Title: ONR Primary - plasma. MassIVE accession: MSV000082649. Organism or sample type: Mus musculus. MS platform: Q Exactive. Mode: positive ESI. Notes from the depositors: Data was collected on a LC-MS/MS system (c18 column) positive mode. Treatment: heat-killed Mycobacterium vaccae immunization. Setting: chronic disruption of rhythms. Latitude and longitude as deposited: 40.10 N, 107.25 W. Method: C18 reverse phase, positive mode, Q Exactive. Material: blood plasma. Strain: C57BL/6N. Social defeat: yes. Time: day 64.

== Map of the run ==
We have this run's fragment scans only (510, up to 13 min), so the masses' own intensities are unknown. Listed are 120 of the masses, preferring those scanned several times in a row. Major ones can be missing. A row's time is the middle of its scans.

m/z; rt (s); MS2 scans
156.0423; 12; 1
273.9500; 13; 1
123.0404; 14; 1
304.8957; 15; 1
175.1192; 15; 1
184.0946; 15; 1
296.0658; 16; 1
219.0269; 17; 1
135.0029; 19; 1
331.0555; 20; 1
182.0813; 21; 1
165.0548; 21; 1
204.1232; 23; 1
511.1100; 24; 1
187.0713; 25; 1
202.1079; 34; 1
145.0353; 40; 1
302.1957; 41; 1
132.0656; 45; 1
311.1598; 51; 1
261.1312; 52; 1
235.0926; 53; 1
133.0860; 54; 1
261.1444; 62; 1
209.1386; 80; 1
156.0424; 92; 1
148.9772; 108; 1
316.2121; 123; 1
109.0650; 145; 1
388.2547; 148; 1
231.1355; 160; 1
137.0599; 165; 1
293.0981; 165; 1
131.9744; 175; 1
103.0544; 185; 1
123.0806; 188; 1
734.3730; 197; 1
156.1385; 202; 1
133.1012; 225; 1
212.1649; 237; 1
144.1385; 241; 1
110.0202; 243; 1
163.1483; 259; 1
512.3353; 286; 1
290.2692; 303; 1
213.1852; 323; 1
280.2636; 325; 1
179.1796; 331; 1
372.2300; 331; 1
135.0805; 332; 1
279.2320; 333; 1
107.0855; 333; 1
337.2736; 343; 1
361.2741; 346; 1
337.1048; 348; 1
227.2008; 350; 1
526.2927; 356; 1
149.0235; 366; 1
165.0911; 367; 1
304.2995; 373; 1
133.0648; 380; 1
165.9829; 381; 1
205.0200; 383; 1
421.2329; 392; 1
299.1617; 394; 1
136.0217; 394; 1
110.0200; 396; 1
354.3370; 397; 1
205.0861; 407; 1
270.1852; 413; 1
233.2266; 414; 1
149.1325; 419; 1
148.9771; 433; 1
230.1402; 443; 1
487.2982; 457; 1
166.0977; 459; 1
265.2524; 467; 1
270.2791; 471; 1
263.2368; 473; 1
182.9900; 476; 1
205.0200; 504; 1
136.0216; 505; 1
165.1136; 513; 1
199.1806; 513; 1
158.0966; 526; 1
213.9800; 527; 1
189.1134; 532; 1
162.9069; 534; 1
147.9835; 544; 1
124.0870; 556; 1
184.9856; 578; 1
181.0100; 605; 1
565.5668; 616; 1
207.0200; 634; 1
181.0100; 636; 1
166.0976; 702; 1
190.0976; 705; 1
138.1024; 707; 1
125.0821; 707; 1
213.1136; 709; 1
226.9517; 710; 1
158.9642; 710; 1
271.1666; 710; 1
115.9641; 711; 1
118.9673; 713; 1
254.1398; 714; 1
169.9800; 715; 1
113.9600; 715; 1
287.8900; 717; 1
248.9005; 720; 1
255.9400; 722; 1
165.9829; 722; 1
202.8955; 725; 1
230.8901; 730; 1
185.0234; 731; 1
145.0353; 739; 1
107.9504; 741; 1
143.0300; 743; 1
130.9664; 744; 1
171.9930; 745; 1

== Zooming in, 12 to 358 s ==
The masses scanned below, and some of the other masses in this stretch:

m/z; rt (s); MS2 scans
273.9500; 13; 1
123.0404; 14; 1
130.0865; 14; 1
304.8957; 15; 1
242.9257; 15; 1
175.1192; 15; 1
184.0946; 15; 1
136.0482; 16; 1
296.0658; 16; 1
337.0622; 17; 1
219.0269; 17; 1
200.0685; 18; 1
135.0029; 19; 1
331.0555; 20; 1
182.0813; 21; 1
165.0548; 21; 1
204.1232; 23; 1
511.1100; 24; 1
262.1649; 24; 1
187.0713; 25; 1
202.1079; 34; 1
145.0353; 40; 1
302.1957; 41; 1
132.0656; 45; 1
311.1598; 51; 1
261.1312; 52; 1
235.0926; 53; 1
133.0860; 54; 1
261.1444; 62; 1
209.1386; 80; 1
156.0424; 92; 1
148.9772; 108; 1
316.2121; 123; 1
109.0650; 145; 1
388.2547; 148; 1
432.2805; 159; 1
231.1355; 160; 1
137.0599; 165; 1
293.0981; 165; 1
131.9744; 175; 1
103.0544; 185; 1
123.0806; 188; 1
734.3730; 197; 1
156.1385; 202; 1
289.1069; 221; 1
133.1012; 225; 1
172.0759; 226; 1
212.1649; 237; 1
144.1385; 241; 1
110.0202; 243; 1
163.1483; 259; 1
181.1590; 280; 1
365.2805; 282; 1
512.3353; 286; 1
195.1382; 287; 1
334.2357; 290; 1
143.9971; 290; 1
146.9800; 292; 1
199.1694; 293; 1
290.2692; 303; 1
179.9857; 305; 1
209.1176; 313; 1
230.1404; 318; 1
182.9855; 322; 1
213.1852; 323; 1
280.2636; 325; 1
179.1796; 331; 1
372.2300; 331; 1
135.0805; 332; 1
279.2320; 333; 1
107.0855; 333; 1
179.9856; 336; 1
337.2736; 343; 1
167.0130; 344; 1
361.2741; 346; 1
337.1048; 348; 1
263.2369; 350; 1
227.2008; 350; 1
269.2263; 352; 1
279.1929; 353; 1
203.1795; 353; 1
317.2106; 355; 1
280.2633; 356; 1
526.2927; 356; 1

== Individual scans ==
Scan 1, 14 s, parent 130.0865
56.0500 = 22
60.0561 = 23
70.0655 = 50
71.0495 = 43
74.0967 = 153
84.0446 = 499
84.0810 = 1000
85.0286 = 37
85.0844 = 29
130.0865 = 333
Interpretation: [M+H]+ of C6H11NO2; best candidate, uncertain: Pipecolic acid, O=C(O)C1CCCCN1. Likely class: Carboxylic acids and derivatives.
Chance of each structure for C6H11NO2 [M+H]+:
- Pipecolic acid, O=C(O)C1CCCCN1 (0.69)
- other (0.31)
Peaks:
- 70.0655 C4H8N+ (C2H4O2 lost)
- 71.0495 C4H7O+ (C2H5NO lost)
- 74.0967 C4H12N+ (C2O2 lost)
- 84.0446 C4H6NO+ (C2H6O lost)
- 84.0810 C5H10N+ (CH2O2 lost)
- 130.0865 C6H12NO2+ precursor

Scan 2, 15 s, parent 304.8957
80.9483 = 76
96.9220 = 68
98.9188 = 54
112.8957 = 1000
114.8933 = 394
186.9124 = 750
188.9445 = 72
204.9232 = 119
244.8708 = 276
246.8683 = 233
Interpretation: Reads as inorganic or metal-containing ion.

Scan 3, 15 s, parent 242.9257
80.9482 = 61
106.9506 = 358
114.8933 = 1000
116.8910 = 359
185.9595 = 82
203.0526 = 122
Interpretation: Reads as inorganic or metal-containing ion.

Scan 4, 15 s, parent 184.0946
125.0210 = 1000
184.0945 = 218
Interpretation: Tentatively Carnitine, C[N+](C)(C)CC(O)CC(=O)O or a related isomer (C7H15NO3, [M+Na]+).
Chance of each structure for C7H16NO3 [M+Na]+:
- Carnitine, C[N+](C)(C)CC(O)CC(=O)O (0.30)
- other (0.70)
Peaks:
- 125.0210 C4H6NaO3+ (C3H9N lost)
- 184.0945 C7H15NNaO3+ precursor

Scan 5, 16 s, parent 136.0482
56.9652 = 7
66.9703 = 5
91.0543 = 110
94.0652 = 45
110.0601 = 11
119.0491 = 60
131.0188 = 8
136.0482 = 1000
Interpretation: Tentative composition C4H7N3NaO+. Another ion of the same compound would help confirm this.

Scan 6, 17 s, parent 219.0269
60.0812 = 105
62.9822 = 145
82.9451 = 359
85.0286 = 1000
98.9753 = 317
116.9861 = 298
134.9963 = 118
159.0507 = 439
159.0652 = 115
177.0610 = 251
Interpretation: Low-mass fragments fit 85.0286 C4H5O2+. Commonly read as 85.0286 (the acylcarnitine marker), though other structures fit. No formula scored well. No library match.

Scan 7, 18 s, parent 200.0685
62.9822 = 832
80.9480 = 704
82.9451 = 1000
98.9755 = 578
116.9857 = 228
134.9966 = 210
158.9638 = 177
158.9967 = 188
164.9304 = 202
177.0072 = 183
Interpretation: Appears at about the same time as scan 4, and the two masses fit one molecule, C7H15NO3, as [M+Na]+ there and [M+K]+ here. The ion is then C7H15KNO3+.

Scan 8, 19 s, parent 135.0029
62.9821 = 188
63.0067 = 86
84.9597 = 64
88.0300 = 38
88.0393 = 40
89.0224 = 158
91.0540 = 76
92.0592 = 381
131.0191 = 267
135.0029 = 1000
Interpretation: No formula scored well. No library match.

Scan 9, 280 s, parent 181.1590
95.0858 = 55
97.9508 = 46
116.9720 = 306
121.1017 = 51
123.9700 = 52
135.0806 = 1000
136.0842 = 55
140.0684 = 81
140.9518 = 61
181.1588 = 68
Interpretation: Ion formula C12H21O+; adduct and structure open. This scan alone may not settle the call. Much of the strong signal is not assigned to this ion.

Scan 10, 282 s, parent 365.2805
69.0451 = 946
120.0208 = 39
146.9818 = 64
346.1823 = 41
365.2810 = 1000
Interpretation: C21H37N2O3+; most likely C21H36N2O3 as [M+H]+. No structure assigned. This scan alone may not settle the call.
Peaks:
- 69.0451 C3H5N2+
- 365.2810 C21H37N2O3+ precursor

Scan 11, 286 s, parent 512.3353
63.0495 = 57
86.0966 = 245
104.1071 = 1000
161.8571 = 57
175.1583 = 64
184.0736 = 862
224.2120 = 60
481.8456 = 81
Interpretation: Tentatively the lipid LPC 16:0;O (C24H50NO8P, [M+H]+).
Peaks:
- 86.0966 C5H12N+
- 104.1071 C5H14NO+
- 184.0736 C5H15NO4P+

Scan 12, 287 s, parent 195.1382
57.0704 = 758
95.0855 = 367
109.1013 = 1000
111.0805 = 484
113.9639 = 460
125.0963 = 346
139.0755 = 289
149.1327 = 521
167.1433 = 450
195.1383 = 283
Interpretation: C12H19O2+; most likely C12H18O2 as [M+H]+. No structure assigned.
Peaks:
- 57.0704 C4H9+
- 95.0855 C7H11+
- 109.1013 C8H13+ (C4H6O2 lost)
- 111.0805 C7H11O+ (C5H8O lost)
- 125.0963 C8H13O+ (C4H6O lost)
- 139.0755 C8H11O2+ (C4H8 lost)
- 149.1327 C11H17+ (CH2O2 lost)
- 167.1433 C11H19O+ (CO lost)
- 195.1383 C12H19O2+ precursor

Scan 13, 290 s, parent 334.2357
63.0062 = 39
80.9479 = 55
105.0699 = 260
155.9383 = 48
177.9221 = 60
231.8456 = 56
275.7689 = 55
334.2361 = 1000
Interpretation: Tentative composition C18H33NNaO3+. This scan alone may not settle the call.

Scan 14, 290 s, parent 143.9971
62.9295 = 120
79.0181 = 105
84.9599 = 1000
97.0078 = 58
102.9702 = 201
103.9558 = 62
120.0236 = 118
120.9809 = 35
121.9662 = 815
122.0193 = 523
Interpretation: Reads as inorganic or metal-containing ion.

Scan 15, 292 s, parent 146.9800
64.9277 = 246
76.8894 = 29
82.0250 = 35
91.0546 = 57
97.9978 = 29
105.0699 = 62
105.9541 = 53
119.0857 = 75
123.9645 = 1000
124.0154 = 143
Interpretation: Reads as inorganic or metal-containing ion. This scan alone may not settle the call.

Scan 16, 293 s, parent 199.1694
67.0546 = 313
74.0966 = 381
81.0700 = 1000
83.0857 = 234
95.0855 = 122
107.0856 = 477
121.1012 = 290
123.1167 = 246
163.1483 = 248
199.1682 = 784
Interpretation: C12H23O2+; most likely C12H22O2 as [M+H]+. No structure assigned.
Peaks:
- 67.0546 C5H7+
- 81.0700 C6H9+
- 83.0857 C6H11+
- 95.0855 C7H11+
- 107.0856 C8H11+
- 121.1012 C9H13+
- 123.1167 C9H15+ (C3H8O2 lost)
- 163.1483 C12H19+ (2 H2O lost)
- 199.1682 C12H23O2+ precursor

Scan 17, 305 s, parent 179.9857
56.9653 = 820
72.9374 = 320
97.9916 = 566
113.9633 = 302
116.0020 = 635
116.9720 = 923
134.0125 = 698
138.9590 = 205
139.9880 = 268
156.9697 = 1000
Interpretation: Reads as inorganic or metal-containing ion.

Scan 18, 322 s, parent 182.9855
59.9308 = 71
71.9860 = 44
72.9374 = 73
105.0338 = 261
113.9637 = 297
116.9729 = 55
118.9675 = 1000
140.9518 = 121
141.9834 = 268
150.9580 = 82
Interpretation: Reads as inorganic or metal-containing ion.

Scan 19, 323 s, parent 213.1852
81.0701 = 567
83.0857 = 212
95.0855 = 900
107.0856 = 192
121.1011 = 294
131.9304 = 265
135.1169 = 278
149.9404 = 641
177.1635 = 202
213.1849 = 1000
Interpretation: C13H25O2+; most likely C13H24O2 as [M+H]+. No structure assigned.
Peaks:
- 81.0701 C6H9+
- 83.0857 C6H11+
- 95.0855 C7H11+
- 107.0856 C8H11+
- 135.1169 C10H15+
- 177.1635 C13H21+ (2 H2O lost)
- 213.1849 C13H25O2+ precursor

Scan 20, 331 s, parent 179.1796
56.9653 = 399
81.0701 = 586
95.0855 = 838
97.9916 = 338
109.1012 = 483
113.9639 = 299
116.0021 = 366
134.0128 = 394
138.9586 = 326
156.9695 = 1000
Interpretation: Ion formula C13H23+; adduct and structure open. Much of the strong signal is not assigned to this ion.

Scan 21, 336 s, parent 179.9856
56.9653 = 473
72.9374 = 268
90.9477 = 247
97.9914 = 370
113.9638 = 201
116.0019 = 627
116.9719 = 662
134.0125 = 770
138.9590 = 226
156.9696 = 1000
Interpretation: Reads as inorganic or metal-containing ion.

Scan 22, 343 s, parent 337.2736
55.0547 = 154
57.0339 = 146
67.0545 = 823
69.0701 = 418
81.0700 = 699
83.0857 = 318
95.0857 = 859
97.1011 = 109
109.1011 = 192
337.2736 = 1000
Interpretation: Ion formula C21H37O3+; adduct and structure open.
Peaks:
- 55.0547 C4H7+
- 57.0339 C3H5O+
- 67.0545 C5H7+
- 69.0701 C5H9+
- 81.0700 C6H9+
- 83.0857 C6H11+
- 95.0857 C7H11+
- 97.1011 C7H13+
- 109.1011 C8H13+
- 337.2736 C21H37O3+ precursor

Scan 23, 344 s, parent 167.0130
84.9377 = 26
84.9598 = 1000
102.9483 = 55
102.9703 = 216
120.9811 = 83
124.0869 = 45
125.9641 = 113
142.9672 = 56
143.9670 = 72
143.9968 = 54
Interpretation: Reads as inorganic or metal-containing ion.

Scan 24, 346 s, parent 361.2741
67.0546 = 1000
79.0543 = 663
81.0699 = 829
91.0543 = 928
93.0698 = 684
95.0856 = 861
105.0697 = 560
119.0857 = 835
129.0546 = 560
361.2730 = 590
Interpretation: Ion formula C23H37O3+; adduct and structure open.
Peaks:
- 67.0546 C5H7+
- 79.0543 C6H7+
- 81.0699 C6H9+
- 91.0543 C7H7+
- 93.0698 C7H9+
- 95.0856 C7H11+
- 105.0697 C8H9+
- 119.0857 C9H11+
- 129.0546 C6H9O3+
- 361.2730 C23H37O3+ precursor

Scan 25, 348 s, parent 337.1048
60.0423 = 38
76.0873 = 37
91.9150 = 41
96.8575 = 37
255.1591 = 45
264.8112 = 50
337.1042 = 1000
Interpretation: Tentative composition C18H18NaO5+. This scan alone may not settle the call.

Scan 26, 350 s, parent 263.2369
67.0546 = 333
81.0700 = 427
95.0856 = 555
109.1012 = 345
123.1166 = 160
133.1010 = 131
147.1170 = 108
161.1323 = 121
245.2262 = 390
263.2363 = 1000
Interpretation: Ion formula C18H31O+; adduct and structure open. Likely class: Fatty Acyls.
Peaks:
- 67.0546 C5H7+
- 81.0700 C6H9+
- 95.0856 C7H11+
- 109.1012 C8H13+
- 123.1166 C9H15+
- 133.1010 C10H13+
- 147.1170 C11H15+
- 161.1323 C12H17+
- 245.2262 C18H29+ (H2O lost)
- 263.2363 C18H31O+ precursor

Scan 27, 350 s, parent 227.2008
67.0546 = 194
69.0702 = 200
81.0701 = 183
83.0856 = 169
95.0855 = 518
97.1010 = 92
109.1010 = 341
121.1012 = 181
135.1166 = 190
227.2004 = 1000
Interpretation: Ion formula C14H27O2+; adduct and structure open.
Peaks:
- 67.0546 C5H7+
- 69.0702 C5H9+
- 81.0701 C6H9+
- 83.0856 C6H11+
- 95.0855 C7H11+
- 97.1010 C7H13+
- 109.1010 C8H13+
- 121.1012 C9H13+
- 227.2004 C14H27O2+ precursor

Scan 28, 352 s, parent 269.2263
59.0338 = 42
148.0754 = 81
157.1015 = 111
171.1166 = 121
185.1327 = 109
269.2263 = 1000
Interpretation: Ion formula C20H29+; adduct and structure open.
Peaks:
- 157.1015 C12H13+
- 171.1166 C13H15+ (C7H14 lost)
- 185.1327 C14H17+ (C6H12 lost)
- 269.2263 C20H29+ precursor

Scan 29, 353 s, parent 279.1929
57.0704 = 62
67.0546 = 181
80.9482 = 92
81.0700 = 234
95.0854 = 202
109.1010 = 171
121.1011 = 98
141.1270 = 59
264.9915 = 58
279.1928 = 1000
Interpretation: Low-mass fragments fit 109.1010 C8H13+, 95.0854 C7H11+, 81.0700 C6H9+, 67.0546 C5H7+, 57.0704 C4H9+. No formula scored well. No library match.

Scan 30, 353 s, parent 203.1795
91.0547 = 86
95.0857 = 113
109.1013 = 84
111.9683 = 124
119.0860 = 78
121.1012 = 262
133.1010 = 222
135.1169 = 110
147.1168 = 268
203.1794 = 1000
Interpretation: Ion formula C15H23+; adduct and structure open.
Peaks:
- 91.0547 C7H7+
- 95.0857 C7H11+
- 109.1013 C8H13+ (C7H10 lost)
- 119.0860 C9H11+ (C6H12 lost)
- 121.1012 C9H13+ (C6H10 lost)
- 133.1010 C10H13+ (C5H10 lost)
- 135.1169 C10H15+ (C5H8 lost)
- 147.1168 C11H15+ (C4H8 lost)
- 203.1794 C15H23+ precursor

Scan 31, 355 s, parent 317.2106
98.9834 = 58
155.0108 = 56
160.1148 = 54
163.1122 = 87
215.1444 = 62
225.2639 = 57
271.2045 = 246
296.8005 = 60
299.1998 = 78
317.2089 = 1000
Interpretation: Mass differences fit H2O to 299.1998, CH2O2 to 271.2045. Low-mass fragments fit 163.1122 C11H15O+. No formula scored well. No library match.

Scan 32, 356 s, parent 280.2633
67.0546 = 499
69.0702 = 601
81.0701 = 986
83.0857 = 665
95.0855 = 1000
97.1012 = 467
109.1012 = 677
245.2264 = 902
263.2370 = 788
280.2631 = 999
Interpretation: Ion formula C18H34NO+; adduct and structure open. Likely class: Fatty Acyls.
Peaks:
- 67.0546 C5H7+
- 69.0702 C5H9+
- 81.0701 C6H9+
- 83.0857 C6H11+
- 95.0855 C7H11+
- 97.1012 C7H13+
- 109.1012 C8H13+
- 245.2264 C18H29+ (H2O + NH3 lost)
- 263.2370 C18H31O+ (NH3 lost)
- 280.2631 C18H34NO+ precursor

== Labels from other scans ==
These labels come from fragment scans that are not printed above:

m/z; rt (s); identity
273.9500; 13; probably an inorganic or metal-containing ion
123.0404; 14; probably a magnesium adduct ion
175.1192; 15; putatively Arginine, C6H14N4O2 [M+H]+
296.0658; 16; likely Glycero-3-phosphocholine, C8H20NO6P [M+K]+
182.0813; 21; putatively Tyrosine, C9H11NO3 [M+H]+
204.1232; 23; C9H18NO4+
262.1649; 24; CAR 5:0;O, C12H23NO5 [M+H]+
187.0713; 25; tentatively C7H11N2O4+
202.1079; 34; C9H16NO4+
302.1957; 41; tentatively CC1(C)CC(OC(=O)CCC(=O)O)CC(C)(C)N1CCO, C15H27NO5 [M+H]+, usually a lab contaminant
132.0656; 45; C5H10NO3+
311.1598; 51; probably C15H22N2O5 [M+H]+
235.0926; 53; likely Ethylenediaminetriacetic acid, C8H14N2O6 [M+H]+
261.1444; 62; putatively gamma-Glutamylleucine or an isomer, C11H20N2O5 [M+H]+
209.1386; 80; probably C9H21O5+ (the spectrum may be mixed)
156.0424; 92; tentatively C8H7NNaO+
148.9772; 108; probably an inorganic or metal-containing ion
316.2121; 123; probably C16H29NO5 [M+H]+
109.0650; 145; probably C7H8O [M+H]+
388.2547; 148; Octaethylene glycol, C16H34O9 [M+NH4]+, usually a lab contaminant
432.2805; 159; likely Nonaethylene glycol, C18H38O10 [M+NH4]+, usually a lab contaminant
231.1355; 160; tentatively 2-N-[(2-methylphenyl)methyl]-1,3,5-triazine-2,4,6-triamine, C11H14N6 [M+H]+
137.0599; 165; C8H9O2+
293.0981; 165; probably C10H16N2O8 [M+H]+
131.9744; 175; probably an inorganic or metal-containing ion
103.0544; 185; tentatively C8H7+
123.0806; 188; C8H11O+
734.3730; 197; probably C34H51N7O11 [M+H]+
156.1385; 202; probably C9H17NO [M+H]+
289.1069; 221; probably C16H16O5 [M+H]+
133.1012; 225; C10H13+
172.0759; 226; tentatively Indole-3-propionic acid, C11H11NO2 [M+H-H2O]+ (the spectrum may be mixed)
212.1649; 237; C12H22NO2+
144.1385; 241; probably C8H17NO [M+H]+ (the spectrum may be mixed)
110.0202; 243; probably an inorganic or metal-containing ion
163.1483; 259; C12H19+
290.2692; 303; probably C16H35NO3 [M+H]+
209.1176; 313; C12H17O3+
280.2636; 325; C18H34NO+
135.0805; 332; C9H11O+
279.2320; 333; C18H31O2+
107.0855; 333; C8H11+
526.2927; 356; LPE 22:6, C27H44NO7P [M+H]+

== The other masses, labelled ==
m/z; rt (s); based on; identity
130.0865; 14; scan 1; tentatively Pipecolic acid, C6H11NO2 [M+H]+
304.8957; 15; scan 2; probably an inorganic or metal-containing ion
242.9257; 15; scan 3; probably an inorganic or metal-containing ion
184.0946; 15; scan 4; tentatively Carnitine or an isomer, C7H15NO3 [M+Na]+
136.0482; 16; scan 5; tentatively C4H7N3NaO+
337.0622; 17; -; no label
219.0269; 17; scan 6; no label
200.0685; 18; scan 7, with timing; probably [M+K]+ of the molecule that gives 184.0946 (tentatively Carnitine or an isomer)
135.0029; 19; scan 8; no label
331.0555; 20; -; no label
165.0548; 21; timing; probably [M+H-NH3]+ of the molecule that gives 182.0813 (putatively Tyrosine)
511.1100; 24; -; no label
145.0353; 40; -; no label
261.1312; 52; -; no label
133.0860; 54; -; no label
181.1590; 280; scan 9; probably C12H21O+ (the spectrum may be mixed)
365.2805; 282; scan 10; probably C21H36N2O3 [M+H]+
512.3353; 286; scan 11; tentatively LPC 16:0;O, C24H50NO8P [M+H]+
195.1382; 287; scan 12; probably C12H18O2 [M+H]+
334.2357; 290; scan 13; tentatively C18H33NNaO3+
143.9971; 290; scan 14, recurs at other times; probably an inorganic or metal-containing ion (perhaps background, or a peak's tail)
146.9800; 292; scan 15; probably an inorganic or metal-containing ion
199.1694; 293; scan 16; probably C12H22O2 [M+H]+
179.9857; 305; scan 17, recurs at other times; probably an inorganic or metal-containing ion (perhaps background, or a peak's tail)
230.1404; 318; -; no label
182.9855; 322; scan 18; probably an inorganic or metal-containing ion
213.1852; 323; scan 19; probably C13H24O2 [M+H]+
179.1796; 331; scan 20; probably C13H23+ (the spectrum may be mixed)
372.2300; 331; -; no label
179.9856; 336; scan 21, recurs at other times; probably an inorganic or metal-containing ion (perhaps background, or a peak's tail)
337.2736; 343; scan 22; C21H37O3+
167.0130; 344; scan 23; probably an inorganic or metal-containing ion
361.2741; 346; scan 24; C23H37O3+
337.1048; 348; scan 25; tentatively C18H18NaO5+
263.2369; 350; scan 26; C18H31O+
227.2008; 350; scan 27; C14H27O2+
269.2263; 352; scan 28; C20H29+
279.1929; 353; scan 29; no label
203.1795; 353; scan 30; C15H23+
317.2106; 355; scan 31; no label
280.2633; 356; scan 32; C18H34NO+

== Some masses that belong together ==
- At 15 s, 2 masses probably come from one molecule, tentatively Carnitine or an isomer (C7H15NO3): 184.0946 [M+Na]+ and 200.0685 [M+K]+.
- At 21 s, 2 masses probably come from one molecule, putatively Tyrosine (C9H11NO3): 182.0813 [M+H]+ and 165.0548 [M+H-NH3]+.